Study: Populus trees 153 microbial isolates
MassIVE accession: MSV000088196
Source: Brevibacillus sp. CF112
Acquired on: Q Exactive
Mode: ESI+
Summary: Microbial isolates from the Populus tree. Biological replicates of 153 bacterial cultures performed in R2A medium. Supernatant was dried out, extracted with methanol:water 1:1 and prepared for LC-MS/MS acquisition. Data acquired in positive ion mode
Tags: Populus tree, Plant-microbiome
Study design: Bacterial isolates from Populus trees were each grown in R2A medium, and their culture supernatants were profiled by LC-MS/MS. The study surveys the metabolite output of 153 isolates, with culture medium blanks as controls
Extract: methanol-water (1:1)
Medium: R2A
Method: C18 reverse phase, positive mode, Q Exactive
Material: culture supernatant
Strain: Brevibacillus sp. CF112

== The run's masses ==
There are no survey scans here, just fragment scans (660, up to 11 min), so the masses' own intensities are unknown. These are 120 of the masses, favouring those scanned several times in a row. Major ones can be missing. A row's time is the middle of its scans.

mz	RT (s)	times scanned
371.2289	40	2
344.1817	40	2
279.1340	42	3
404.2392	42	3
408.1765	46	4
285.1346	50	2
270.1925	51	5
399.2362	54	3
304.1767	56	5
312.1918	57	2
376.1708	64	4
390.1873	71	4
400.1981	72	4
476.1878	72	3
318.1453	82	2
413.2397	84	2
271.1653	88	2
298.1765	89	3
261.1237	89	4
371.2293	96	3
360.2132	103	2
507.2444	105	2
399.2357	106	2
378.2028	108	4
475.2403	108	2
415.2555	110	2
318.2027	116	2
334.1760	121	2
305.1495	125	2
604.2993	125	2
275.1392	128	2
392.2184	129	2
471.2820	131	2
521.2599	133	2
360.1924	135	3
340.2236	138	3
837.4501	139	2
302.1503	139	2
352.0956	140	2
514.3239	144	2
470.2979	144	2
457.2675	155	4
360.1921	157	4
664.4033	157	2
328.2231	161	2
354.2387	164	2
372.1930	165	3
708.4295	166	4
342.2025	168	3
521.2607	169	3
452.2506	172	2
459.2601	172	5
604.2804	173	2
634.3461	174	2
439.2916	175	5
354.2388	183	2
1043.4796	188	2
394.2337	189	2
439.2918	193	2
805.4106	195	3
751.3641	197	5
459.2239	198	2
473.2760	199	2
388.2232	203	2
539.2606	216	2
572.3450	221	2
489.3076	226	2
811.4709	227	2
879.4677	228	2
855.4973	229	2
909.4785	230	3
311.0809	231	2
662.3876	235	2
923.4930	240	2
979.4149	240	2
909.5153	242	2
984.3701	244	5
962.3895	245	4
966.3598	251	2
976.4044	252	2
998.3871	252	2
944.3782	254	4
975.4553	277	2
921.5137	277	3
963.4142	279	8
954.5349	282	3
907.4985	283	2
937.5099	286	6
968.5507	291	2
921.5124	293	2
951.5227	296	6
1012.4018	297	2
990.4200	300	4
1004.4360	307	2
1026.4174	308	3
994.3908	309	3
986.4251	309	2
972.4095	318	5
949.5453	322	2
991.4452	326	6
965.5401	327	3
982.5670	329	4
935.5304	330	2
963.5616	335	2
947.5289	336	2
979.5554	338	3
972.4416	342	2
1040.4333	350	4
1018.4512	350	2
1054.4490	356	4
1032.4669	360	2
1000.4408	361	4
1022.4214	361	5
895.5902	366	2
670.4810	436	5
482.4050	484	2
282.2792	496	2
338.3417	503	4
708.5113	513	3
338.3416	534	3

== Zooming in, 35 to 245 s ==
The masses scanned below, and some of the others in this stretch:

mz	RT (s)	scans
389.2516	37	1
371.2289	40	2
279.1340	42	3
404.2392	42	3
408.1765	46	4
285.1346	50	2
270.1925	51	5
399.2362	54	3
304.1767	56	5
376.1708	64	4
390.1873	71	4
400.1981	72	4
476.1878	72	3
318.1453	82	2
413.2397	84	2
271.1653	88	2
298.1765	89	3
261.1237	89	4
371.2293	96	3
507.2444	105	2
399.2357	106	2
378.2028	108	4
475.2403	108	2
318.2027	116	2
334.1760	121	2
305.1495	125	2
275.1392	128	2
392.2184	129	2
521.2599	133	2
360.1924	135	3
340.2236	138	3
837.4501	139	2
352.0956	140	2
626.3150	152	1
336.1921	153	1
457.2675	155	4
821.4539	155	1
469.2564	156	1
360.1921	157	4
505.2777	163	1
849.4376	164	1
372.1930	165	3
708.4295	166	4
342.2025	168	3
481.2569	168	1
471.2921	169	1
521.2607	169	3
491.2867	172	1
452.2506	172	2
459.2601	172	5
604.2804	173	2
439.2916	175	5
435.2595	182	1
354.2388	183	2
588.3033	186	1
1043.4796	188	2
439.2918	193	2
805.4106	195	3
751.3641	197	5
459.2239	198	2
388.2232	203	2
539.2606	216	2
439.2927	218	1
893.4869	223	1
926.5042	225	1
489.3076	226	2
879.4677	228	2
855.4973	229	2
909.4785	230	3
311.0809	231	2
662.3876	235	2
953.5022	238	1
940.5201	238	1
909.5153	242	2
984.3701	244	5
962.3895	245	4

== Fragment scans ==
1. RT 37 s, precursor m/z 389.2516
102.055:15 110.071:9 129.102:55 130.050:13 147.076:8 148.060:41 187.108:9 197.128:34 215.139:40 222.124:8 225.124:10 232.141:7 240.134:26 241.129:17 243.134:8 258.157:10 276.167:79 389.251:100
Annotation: Low-mass fragments fit 147.076 C5H11N2O3+, 130.050 C5H8NO3+, 129.102 C6H13N2O+, 110.071 C5H8N3+, 102.055 C4H8NO2+. Ranked ion formulas (unconfirmed): C16H33N6O5+, score 0.11. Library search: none.

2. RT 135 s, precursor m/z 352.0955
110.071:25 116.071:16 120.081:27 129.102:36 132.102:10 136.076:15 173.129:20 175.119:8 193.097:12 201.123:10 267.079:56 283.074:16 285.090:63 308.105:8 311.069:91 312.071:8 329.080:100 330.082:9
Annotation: Low-mass fragments fit 136.076 C8H10NO+, 132.102 C6H14NO2+, 129.102 C6H13N2O+, 120.081 C8H10N+, 116.071 C5H10NO2+, 110.071 C5H8N3+. No formula scored well. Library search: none.

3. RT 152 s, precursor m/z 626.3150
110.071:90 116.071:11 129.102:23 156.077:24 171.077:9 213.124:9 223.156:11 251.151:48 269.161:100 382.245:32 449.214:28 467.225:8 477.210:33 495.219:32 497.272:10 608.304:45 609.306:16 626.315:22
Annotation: Ion formula probably C27H44N7O10+. Confidence 0.81.
Possible structures for C27H43N7O10 [M+H]+ (probability): CC(C)CC(NC(=O)C(Cc1cnc[nH]1)NC(=O)C(CCCCNC(=O)CCC(=O)O)NC(=O)CCC(N)C(=O)O)C(=O)O (in silico) 0.05; CC(C)CC(NC(=O)C(N)CCC(=O)O)C(=O)NC(Cc1cnc[nH]1)C(=O)NC(CC(C)C)C(=O)NC(CC(=O)O)C(=O)O 0.04; CCC(C)C(NC(=O)C(Cc1cnc[nH]1)NC(=O)C(CCCCNC(=O)CCC(=O)O)NC(=O)CCC(N)C(=O)O)C(=O)O (in silico) 0.03; not listed 0.88
Peak formulas, by exact mass: 110.071: C5H8N3+; 116.071: C5H10NO2+; 129.102: C6H13N2O+; 156.077: C6H10N3O2+; 171.077: C7H11N2O3+; 213.124: C10H17N2O3+; 223.156: C11H19N4O+; 251.151: C12H19N4O2+; 269.161: C12H21N4O3+; 467.225: C20H31N6O7+; 477.210: C21H29N6O7+; 495.219: C21H31N6O8+; 497.272: C22H37N6O7+; 608.304: C27H42N7O9+; 626.315: C27H44N7O10+ precursor

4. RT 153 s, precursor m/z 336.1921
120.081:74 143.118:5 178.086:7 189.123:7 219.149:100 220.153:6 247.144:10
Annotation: Tentatively Phe-Val-Ala, CC(NC(=O)C(NC(=O)C(N)Cc1ccccc1)C(C)C)C(=O)O or a related isomer (C17H25N3O4, [M+H]+). Confidence 0.51.
Possible structures for C17H25N3O4 [M+H]+ (probability): Phe-Val-Ala, CC(NC(=O)C(NC(=O)C(N)Cc1ccccc1)C(C)C)C(=O)O 0.21; not listed 0.79
Peak formulas, by exact mass: 120.081: C8H10N+; 143.118: C7H15N2O+; 178.086: C10H12NO2+; 189.123: C8H17N2O3+; 219.149: C13H19N2O+; 247.144: C14H19N2O2+

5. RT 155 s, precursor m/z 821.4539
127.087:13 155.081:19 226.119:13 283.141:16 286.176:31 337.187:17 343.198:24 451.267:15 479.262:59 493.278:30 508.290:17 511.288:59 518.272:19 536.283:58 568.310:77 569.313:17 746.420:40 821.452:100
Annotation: Mass differences fit C2H5NO2 to 746.420. Low-mass fragments fit 155.081 C7H11N2O2+, 127.087 C6H11N2O+. No formula scored well. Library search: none.

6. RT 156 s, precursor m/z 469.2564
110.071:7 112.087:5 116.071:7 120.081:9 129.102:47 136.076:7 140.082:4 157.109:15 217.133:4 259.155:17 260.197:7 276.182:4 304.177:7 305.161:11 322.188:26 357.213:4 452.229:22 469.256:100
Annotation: Tentatively Arg-Phe-Phe, NC(N)=NCCCC(N)C(=O)NC(Cc1ccccc1)C(=O)NC(Cc1ccccc1)C(=O)O or a related isomer (C24H32N6O4, [M+H]+). Confidence 0.52. Class: Polypeptides.
Possible structures for C24H32N6O4 [M+H]+ (probability): Arg-Phe-Phe, NC(N)=NCCCC(N)C(=O)NC(Cc1ccccc1)C(=O)NC(Cc1ccccc1)C(=O)O 0.39; Phe-Arg-Phe, NC(N)=NCCCC(NC(=O)C(N)Cc1ccccc1)C(=O)NC(Cc1ccccc1)C(=O)O 0.05; not listed 0.56
Peak formulas, by exact mass: 110.071: C5H8N3+; 112.087: C5H10N3+; 116.071: C5H10NO2+; 120.081: C8H10N+; 129.102: C6H13N2O+; 136.076: C8H10NO+; 140.082: C6H10N3O+; 157.109: C6H13N4O+; 217.133: C13H17N2O+; 259.155: C14H19N4O+; 260.197: C12H26N3O3+; 276.182: C14H22N5O+; 304.177: C15H22N5O2+; 305.161: C15H21N4O3+; 322.188: C15H24N5O3+; 452.229: C24H30N5O4+; 469.256: C24H33N6O4+ precursor

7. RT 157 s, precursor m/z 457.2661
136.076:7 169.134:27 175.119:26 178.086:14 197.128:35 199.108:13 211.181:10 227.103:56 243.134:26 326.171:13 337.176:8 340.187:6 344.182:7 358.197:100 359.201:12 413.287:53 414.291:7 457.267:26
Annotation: Ion C21H37N4O7+, likely [M+H]+ of C21H36N4O7; structure open. Confidence 0.78.
Peak formulas, by exact mass: 136.076: C8H10NO+; 169.134: C9H17N2O+; 175.119: C6H15N4O2+; 178.086: C10H12NO2+; 197.128: C10H17N2O2+; 199.108: C9H15N2O3+; 211.181: C12H23N2O+; 227.103: C10H15N2O4+; 243.134: C11H19N2O4+; 326.171: C15H24N3O5+; 337.176: C17H25N2O5+; 340.187: C16H26N3O5+; 344.182: C15H26N3O6+; 358.197: C16H28N3O6+; 457.267: C21H37N4O7+ precursor

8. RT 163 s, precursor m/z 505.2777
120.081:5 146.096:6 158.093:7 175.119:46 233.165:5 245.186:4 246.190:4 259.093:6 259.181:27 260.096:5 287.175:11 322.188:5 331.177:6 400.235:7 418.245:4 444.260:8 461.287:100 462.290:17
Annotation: Ion C24H37N6O6+, likely [M+H]+ of C24H36N6O6; structure open. Confidence 0.87.
Peak formulas, by exact mass: 120.081: C8H10N+; 146.096: C10H12N+; 158.093: C6H12N3O2+; 175.119: C6H15N4O2+; 233.165: C14H21N2O+; 245.186: C12H25N2O3+; 259.093: C10H15N2O6+; 259.181: C16H23N2O+; 287.175: C17H23N2O2+; 322.188: C15H24N5O3+; 331.177: C17H23N4O3+; 400.235: C21H30N5O3+; 418.245: C21H32N5O4+; 444.260: C23H34N5O4+; 461.287: C23H37N6O4+

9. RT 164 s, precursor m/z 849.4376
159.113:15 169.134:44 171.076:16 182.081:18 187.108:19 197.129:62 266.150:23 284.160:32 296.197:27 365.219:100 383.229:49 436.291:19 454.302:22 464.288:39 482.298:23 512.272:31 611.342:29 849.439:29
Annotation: Low-mass fragments fit 171.076 C7H11N2O3+, 169.134 C9H17N2O+, 159.113 C7H15N2O2+. No formula scored well. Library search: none.

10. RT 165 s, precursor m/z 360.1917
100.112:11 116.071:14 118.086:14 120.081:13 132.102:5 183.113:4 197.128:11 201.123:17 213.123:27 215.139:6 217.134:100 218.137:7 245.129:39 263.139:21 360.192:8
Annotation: Tentatively Pro-Phe-Pro, O=C(NC(Cc1ccccc1)C(=O)N1CCCC1C(=O)O)C1CCCN1 or a related isomer (C19H25N3O4, [M+H]+). Confidence 0.51. Class: Polypeptides.
Possible structures for C19H25N3O4 [M+H]+ (probability): Pro-Phe-Pro, O=C(NC(Cc1ccccc1)C(=O)N1CCCC1C(=O)O)C1CCCN1 0.28; Phe-Pro-Pro, NC(Cc1ccccc1)C(=O)N1CCCC1C(=O)N1CCCC1C(=O)O 0.22; not listed 0.50
Peak formulas, by exact mass: 100.112: C6H14N+; 116.071: C5H10NO2+; 118.086: C5H12NO2+; 120.081: C8H10N+; 132.102: C6H14NO2+; 183.113: C9H15N2O2+; 197.128: C10H17N2O2+; 201.123: C9H17N2O3+; 213.123: C10H17N2O3+; 215.139: C10H19N2O3+; 217.134: C13H17N2O+; 245.129: C14H17N2O2+; 263.139: C14H19N2O3+; 360.192: C19H26N3O4+ precursor

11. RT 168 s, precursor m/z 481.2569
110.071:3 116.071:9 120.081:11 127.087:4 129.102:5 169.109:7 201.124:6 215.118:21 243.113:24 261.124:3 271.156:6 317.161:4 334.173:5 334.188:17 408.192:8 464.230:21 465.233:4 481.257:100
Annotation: Ion formula probably C25H33N6O4+. Confidence 0.76.
Peak formulas, by exact mass: 110.071: C5H8N3+; 116.071: C5H10NO2+; 120.081: C8H10N+; 127.087: C6H11N2O+; 129.102: C6H13N2O+; 169.109: C7H13N4O+; 201.124: C9H17N2O3+; 215.118: C13H15N2O+; 243.113: C14H15N2O2+; 261.124: C14H17N2O3+; 271.156: C15H19N4O+; 317.161: C16H21N4O3+; 334.188: C16H24N5O3+; 408.192: C23H26N3O4+; 464.230: C25H30N5O4+; 481.257: C25H33N6O4+ precursor

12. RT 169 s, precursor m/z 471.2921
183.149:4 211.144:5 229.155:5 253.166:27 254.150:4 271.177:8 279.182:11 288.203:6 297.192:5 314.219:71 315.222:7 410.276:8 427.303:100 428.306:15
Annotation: Mass differences fit CO2 to 427.303. No formula scored well. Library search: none.

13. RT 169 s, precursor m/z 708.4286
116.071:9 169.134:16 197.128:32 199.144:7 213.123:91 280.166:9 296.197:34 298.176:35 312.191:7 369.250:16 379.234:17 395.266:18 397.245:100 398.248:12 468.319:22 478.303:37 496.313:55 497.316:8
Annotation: [M+H]+ of C34H57N7O9; probably CC(C)C(NC(=O)C(NC(=O)C1CCCN1C(=O)C(N)C(C)O)C(C)C)C(=O)NC(C(=O)N1CCCC1C(=O)N1CCCC1C(=O)O)C(C)C or a near isomer. Confidence 0.80. Class: Polypeptides.
Peak formulas, by exact mass: 116.071: C5H10NO2+; 169.134: C9H17N2O+; 197.128: C10H17N2O2+; 199.144: C10H19N2O2+; 213.123: C10H17N2O3+; 280.166: C14H22N3O3+; 296.197: C15H26N3O3+; 298.176: C14H24N3O4+; 312.191: C15H26N3O4+; 496.313: C24H42N5O6+

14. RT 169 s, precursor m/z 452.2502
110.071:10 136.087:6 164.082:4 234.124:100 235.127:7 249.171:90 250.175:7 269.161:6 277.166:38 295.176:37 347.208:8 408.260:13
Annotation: Ion formula probably C21H34N5O6+. Confidence 0.60.
Peak formulas, by exact mass: 110.071: C5H8N3+; 136.087: C7H10N3+; 164.082: C8H10N3O+; 234.124: C12H16N3O2+; 249.171: C13H21N4O+; 269.161: C12H21N4O3+; 295.176: C14H23N4O3+; 347.208: C18H27N4O3+; 408.260: C20H34N5O4+

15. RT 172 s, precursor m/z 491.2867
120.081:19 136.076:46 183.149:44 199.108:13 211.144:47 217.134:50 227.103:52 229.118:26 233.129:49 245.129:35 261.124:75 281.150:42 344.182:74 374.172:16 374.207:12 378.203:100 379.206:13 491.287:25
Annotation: Ion C25H39N4O6+, likely [M+H]+ of C25H38N4O6; structure open. Confidence 0.82.
Peak formulas, by exact mass: 120.081: C8H10N+; 136.076: C8H10NO+; 183.149: C10H19N2O+; 199.108: C9H15N2O3+; 211.144: C11H19N2O2+; 217.134: C13H17N2O+; 227.103: C10H15N2O4+; 229.118: C10H17N2O4+; 233.129: C13H17N2O2+; 245.129: C14H17N2O2+; 261.124: C14H17N2O3+; 281.150: C14H21N2O4+; 344.182: C15H26N3O6+; 374.172: C19H24N3O5+; 374.207: C20H28N3O4+; 378.203: C19H28N3O5+; 491.287: C25H39N4O6+ precursor

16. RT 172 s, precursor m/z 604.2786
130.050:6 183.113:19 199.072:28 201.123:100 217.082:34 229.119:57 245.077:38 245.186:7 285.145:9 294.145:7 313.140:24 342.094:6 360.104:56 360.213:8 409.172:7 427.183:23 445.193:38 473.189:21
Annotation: Low-mass fragments fit 130.050 C5H8NO3+. No formula scored well. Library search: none.

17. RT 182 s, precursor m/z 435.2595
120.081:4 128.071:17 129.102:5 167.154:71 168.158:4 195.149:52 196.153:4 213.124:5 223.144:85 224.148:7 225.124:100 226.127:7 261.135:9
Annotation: Ion C22H35N4O5+, likely [M+H]+ of C22H34N4O5; structure open. Confidence 0.81.
Peak formulas, by exact mass: 120.081: C8H10N+; 128.071: C6H10NO2+; 129.102: C6H13N2O+; 167.154: C10H19N2+; 195.149: C11H19N2O+; 213.124: C10H17N2O3+; 223.144: C12H19N2O2+; 225.124: C11H17N2O3+; 261.135: C13H17N4O2+

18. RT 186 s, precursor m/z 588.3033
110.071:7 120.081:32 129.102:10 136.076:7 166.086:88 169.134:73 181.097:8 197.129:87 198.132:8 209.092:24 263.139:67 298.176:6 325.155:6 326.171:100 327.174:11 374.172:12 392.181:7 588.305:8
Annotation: [M+H]+ of C29H41N5O8; probably CC(C)C(NC(=O)C1CCCN1)C(=O)NC(CCC(=O)O)C(=O)N1CCCC1C(=O)NC(Cc1ccccc1)C(=O)O or a near isomer. Confidence 0.79. Class: Polypeptides.
Peak formulas, by exact mass: 110.071: C5H8N3+; 120.081: C8H10N+; 129.102: C6H13N2O+; 136.076: C8H10NO+; 166.086: C9H12NO2+; 169.134: C9H17N2O+; 181.097: C9H13N2O2+; 197.129: C10H17N2O2+; 209.092: C10H13N2O3+; 263.139: C14H19N2O3+; 298.176: C14H24N3O4+; 325.155: C19H21N2O3+; 326.171: C15H24N3O5+; 374.172: C19H24N3O5+; 392.181: C19H26N3O6+; 588.305: C29H42N5O8+ precursor

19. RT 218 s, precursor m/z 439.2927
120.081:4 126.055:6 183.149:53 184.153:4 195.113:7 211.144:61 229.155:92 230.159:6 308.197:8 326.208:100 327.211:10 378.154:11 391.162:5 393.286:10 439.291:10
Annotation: Ion C22H39N4O5+, likely [M+H]+ of C22H38N4O5; structure open. Confidence 0.99. Class: Polypeptides.
Possible structures for C22H38N4O5 [M+H]+ (probability): CC(C)CC(N)C(=O)N1CCCC1C(=O)N1CCCC1C(=O)NC(CC(C)C)C(=O)O 0.09; CCC(C)C(N)C(=O)N1CCCC1C(=O)N1CCCC1C(=O)NC(CC(C)C)C(=O)O (in silico) 0.07; CCC(C)C(NC(=O)C1CCCN1C(=O)C1CCCN1C(=O)C(N)CC(C)C)C(=O)O (in silico) 0.04; CCC(C)C(N)C(=O)N1CCCC1C(=O)N1CCCC1C(=O)NC(C(=O)O)C(C)CC (in silico) 0.04; not listed 0.76
Peak formulas, by exact mass: 120.081: C8H10N+; 126.055: C6H8NO2+; 183.149: C10H19N2O+; 195.113: C10H15N2O2+; 211.144: C11H19N2O2+; 229.155: C11H21N2O3+; 308.197: C16H26N3O3+; 326.208: C16H28N3O4+; 393.286: C21H37N4O3+; 439.291: C22H39N4O5+ precursor

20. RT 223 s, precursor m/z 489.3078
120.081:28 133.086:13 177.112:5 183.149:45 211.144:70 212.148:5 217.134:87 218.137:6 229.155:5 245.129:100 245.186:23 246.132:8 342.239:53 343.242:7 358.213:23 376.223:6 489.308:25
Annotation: Ion C26H41N4O5+, likely [M+H]+ of C26H40N4O5; structure open. Confidence 1.00. Class: Polypeptides.
Peak formulas, by exact mass: 120.081: C8H10N+; 183.149: C10H19N2O+; 211.144: C11H19N2O2+; 217.134: C13H17N2O+; 229.155: C11H21N2O3+; 245.129: C14H17N2O2+; 245.186: C12H25N2O3+; 342.239: C17H32N3O4+; 358.213: C20H28N3O3+; 376.223: C20H30N3O4+; 489.308: C26H41N4O5+ precursor

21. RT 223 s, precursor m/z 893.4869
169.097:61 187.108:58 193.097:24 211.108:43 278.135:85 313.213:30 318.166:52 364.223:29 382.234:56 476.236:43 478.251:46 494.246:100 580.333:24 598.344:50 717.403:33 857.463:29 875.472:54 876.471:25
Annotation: Low-mass fragments fit 169.097 C8H13N2O2+. No formula scored well. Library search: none.

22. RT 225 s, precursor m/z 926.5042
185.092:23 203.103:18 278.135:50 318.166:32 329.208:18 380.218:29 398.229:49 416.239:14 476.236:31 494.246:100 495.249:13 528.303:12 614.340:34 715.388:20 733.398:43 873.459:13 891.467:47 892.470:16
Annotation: Mass differences fit H2O + NH3 to 891.467. No formula scored well. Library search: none.

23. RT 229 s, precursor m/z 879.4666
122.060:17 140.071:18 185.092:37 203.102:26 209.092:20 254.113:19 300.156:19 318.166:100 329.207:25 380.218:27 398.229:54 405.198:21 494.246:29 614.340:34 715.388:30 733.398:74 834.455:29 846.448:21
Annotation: Low-mass fragments fit 140.071 C7H10NO2+, 122.060 C7H8NO+. No formula scored well. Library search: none.

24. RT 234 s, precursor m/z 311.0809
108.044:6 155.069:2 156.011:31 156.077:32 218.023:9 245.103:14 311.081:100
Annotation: C12H14N4O4S, seen as [M+H]+. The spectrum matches Sulfadimethoxine, COc1cc(NS(=O)(=O)c2ccc(N)cc2)nc(OC)n1 (MSI level 2).
Peak formulas, by exact mass: 108.044: C6H6NO+; 156.011: C6H6NO2S+; 156.077: C6H10N3O2+; 218.023: C6H8N3O4S+; 245.103: C12H13N4O2+; 311.081: C12H15N4O4S+ precursor

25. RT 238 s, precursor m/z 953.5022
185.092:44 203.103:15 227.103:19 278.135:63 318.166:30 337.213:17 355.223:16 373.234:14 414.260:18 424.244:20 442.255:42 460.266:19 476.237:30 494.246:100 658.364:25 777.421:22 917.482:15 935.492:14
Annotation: Mass differences fit H2O to 935.492, 2 H2O to 917.482. No formula scored well. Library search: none.

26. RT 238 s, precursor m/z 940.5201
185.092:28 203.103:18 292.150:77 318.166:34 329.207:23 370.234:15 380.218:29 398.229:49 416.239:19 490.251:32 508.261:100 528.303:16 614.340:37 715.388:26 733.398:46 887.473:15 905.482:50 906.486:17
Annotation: Mass differences fit H2O + NH3 to 905.482. No formula scored well. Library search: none.

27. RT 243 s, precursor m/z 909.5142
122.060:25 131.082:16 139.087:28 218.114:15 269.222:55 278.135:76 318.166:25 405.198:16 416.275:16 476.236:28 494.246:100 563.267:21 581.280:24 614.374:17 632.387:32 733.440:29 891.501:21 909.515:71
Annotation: Ion formula probably C42H74N6NaO14+. This ion alone may not settle the call. Confidence 0.55.
Peak formulas, by exact mass: 122.060: C7H8NO+; 131.082: C5H11N2O2+; 139.087: C7H11N2O+; 218.114: C8H16N3O4+; 269.222: C15H29N2O2+; 278.135: C10H20N3O6+; 318.166: C13H24N3O6+; 416.275: C20H38N3O6+; 909.515: C42H74N6NaO14+ precursor

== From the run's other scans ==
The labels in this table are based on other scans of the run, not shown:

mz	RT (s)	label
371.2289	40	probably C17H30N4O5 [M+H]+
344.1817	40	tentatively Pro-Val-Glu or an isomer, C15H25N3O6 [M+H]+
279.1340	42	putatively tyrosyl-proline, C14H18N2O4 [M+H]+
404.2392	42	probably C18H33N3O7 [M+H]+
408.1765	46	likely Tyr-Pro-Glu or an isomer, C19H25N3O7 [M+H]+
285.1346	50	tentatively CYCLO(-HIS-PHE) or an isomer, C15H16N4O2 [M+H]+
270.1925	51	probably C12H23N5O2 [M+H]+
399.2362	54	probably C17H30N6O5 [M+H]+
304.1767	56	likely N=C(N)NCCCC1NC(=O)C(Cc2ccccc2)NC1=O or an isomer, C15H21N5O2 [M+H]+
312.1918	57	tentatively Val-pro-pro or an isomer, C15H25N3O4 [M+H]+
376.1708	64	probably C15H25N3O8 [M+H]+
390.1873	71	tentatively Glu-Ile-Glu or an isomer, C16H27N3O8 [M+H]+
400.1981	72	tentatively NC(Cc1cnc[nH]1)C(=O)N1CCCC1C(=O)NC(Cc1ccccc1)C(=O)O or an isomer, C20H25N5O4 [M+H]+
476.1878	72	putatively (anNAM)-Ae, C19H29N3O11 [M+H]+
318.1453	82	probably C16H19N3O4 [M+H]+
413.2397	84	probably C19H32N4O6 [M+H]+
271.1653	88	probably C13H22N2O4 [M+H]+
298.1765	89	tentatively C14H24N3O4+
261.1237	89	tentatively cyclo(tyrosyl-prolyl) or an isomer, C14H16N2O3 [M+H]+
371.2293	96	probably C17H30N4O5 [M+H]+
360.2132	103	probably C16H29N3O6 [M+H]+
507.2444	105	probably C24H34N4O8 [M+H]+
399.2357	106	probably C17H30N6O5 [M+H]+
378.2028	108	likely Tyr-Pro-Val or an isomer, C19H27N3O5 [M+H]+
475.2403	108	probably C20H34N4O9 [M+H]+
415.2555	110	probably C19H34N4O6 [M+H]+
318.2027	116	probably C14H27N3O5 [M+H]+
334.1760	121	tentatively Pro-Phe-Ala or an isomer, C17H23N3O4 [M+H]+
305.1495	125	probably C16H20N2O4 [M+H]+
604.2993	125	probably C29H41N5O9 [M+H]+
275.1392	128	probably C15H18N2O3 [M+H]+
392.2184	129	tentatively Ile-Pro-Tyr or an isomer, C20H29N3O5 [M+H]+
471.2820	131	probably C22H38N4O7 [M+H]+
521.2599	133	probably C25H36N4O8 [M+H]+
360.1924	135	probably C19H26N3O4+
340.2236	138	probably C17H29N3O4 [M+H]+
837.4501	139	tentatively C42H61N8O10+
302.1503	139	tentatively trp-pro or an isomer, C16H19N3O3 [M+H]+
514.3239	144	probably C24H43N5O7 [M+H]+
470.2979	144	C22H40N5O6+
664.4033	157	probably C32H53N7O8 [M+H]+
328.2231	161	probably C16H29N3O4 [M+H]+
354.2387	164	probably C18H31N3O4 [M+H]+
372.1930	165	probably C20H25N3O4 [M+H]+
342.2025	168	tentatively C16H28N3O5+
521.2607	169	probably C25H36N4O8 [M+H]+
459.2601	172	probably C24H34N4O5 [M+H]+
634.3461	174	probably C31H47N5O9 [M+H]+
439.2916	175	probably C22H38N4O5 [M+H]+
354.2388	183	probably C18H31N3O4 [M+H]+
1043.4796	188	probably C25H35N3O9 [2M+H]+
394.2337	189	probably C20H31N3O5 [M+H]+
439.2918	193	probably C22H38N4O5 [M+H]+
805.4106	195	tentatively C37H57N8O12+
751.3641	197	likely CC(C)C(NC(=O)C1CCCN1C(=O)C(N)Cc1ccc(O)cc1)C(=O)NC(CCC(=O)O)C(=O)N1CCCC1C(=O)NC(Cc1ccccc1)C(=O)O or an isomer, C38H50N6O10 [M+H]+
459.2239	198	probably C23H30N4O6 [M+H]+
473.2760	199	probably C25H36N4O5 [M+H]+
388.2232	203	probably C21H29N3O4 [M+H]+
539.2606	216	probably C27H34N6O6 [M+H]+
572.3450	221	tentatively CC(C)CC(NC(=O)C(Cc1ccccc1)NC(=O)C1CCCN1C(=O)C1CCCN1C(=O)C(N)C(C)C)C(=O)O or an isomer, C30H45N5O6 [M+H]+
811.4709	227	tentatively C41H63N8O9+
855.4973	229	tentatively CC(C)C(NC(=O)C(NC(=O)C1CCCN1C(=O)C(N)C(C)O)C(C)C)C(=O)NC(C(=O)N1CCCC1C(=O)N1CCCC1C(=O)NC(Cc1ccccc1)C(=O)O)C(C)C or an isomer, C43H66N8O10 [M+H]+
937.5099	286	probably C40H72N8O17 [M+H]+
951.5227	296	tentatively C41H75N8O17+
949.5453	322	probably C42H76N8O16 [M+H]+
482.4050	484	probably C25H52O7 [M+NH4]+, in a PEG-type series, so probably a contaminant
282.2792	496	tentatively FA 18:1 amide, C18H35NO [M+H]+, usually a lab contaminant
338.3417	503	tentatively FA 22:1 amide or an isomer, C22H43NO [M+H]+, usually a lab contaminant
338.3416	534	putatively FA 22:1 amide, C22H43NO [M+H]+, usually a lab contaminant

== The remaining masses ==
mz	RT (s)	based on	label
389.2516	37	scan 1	unassigned
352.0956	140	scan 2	unassigned
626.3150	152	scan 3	tentatively C27H44N7O10+
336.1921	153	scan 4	tentatively Phe-Val-Ala or an isomer, C17H25N3O4 [M+H]+
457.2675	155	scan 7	probably C21H36N4O7 [M+H]+
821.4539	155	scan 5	unassigned
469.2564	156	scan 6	tentatively Arg-Phe-Phe or an isomer, C24H32N6O4 [M+H]+
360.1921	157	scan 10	tentatively Pro-Phe-Pro or an isomer, C19H25N3O4 [M+H]+
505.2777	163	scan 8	probably C24H36N6O6 [M+H]+
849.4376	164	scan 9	unassigned
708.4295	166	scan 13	likely CC(C)C(NC(=O)C(NC(=O)C1CCCN1C(=O)C(N)C(C)O)C(C)C)C(=O)NC(C(=O)N1CCCC1C(=O)N1CCCC1C(=O)O)C(C)C or an isomer, C34H57N7O9 [M+H]+
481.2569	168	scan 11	tentatively C25H33N6O4+
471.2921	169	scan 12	unassigned
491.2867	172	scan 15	probably C25H38N4O6 [M+H]+
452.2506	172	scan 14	tentatively C21H34N5O6+
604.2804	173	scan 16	unassigned
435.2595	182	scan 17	probably C22H34N4O5 [M+H]+
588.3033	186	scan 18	likely CC(C)C(NC(=O)C1CCCN1)C(=O)NC(CCC(=O)O)C(=O)N1CCCC1C(=O)NC(Cc1ccccc1)C(=O)O or an isomer, C29H41N5O8 [M+H]+
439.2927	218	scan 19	probably C22H38N4O5 [M+H]+
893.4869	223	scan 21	unassigned
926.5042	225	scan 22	unassigned
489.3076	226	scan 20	probably C26H40N4O5 [M+H]+
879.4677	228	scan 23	unassigned
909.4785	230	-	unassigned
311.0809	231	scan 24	putatively Sulfadimethoxine, C12H14N4O4S [M+H]+, often an added standard
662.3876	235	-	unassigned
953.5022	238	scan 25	unassigned
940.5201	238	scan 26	unassigned
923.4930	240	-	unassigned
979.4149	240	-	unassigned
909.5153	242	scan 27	tentatively C42H74N6NaO14+
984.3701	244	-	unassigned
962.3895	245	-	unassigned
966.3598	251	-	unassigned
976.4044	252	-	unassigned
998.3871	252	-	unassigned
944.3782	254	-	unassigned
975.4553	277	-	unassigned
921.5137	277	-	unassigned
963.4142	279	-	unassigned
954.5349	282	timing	probably [M+NH4]+ of the molecule that gives 937.5099 (C40H72N8O17)
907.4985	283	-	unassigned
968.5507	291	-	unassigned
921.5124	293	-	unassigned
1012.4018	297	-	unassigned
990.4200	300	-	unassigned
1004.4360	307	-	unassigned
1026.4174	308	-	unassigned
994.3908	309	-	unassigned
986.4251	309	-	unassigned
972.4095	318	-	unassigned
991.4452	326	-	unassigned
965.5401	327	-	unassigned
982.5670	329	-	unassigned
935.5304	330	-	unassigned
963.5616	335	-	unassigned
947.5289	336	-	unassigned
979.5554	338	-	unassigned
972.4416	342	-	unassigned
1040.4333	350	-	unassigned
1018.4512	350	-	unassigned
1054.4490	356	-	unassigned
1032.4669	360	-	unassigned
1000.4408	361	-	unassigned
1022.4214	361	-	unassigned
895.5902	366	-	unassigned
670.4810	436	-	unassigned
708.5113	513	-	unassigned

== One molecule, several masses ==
- At 286 s, 2 masses probably come from one molecule, C40H72N8O17: 937.5099 [M+H]+ and 954.5349 [M+NH4]+.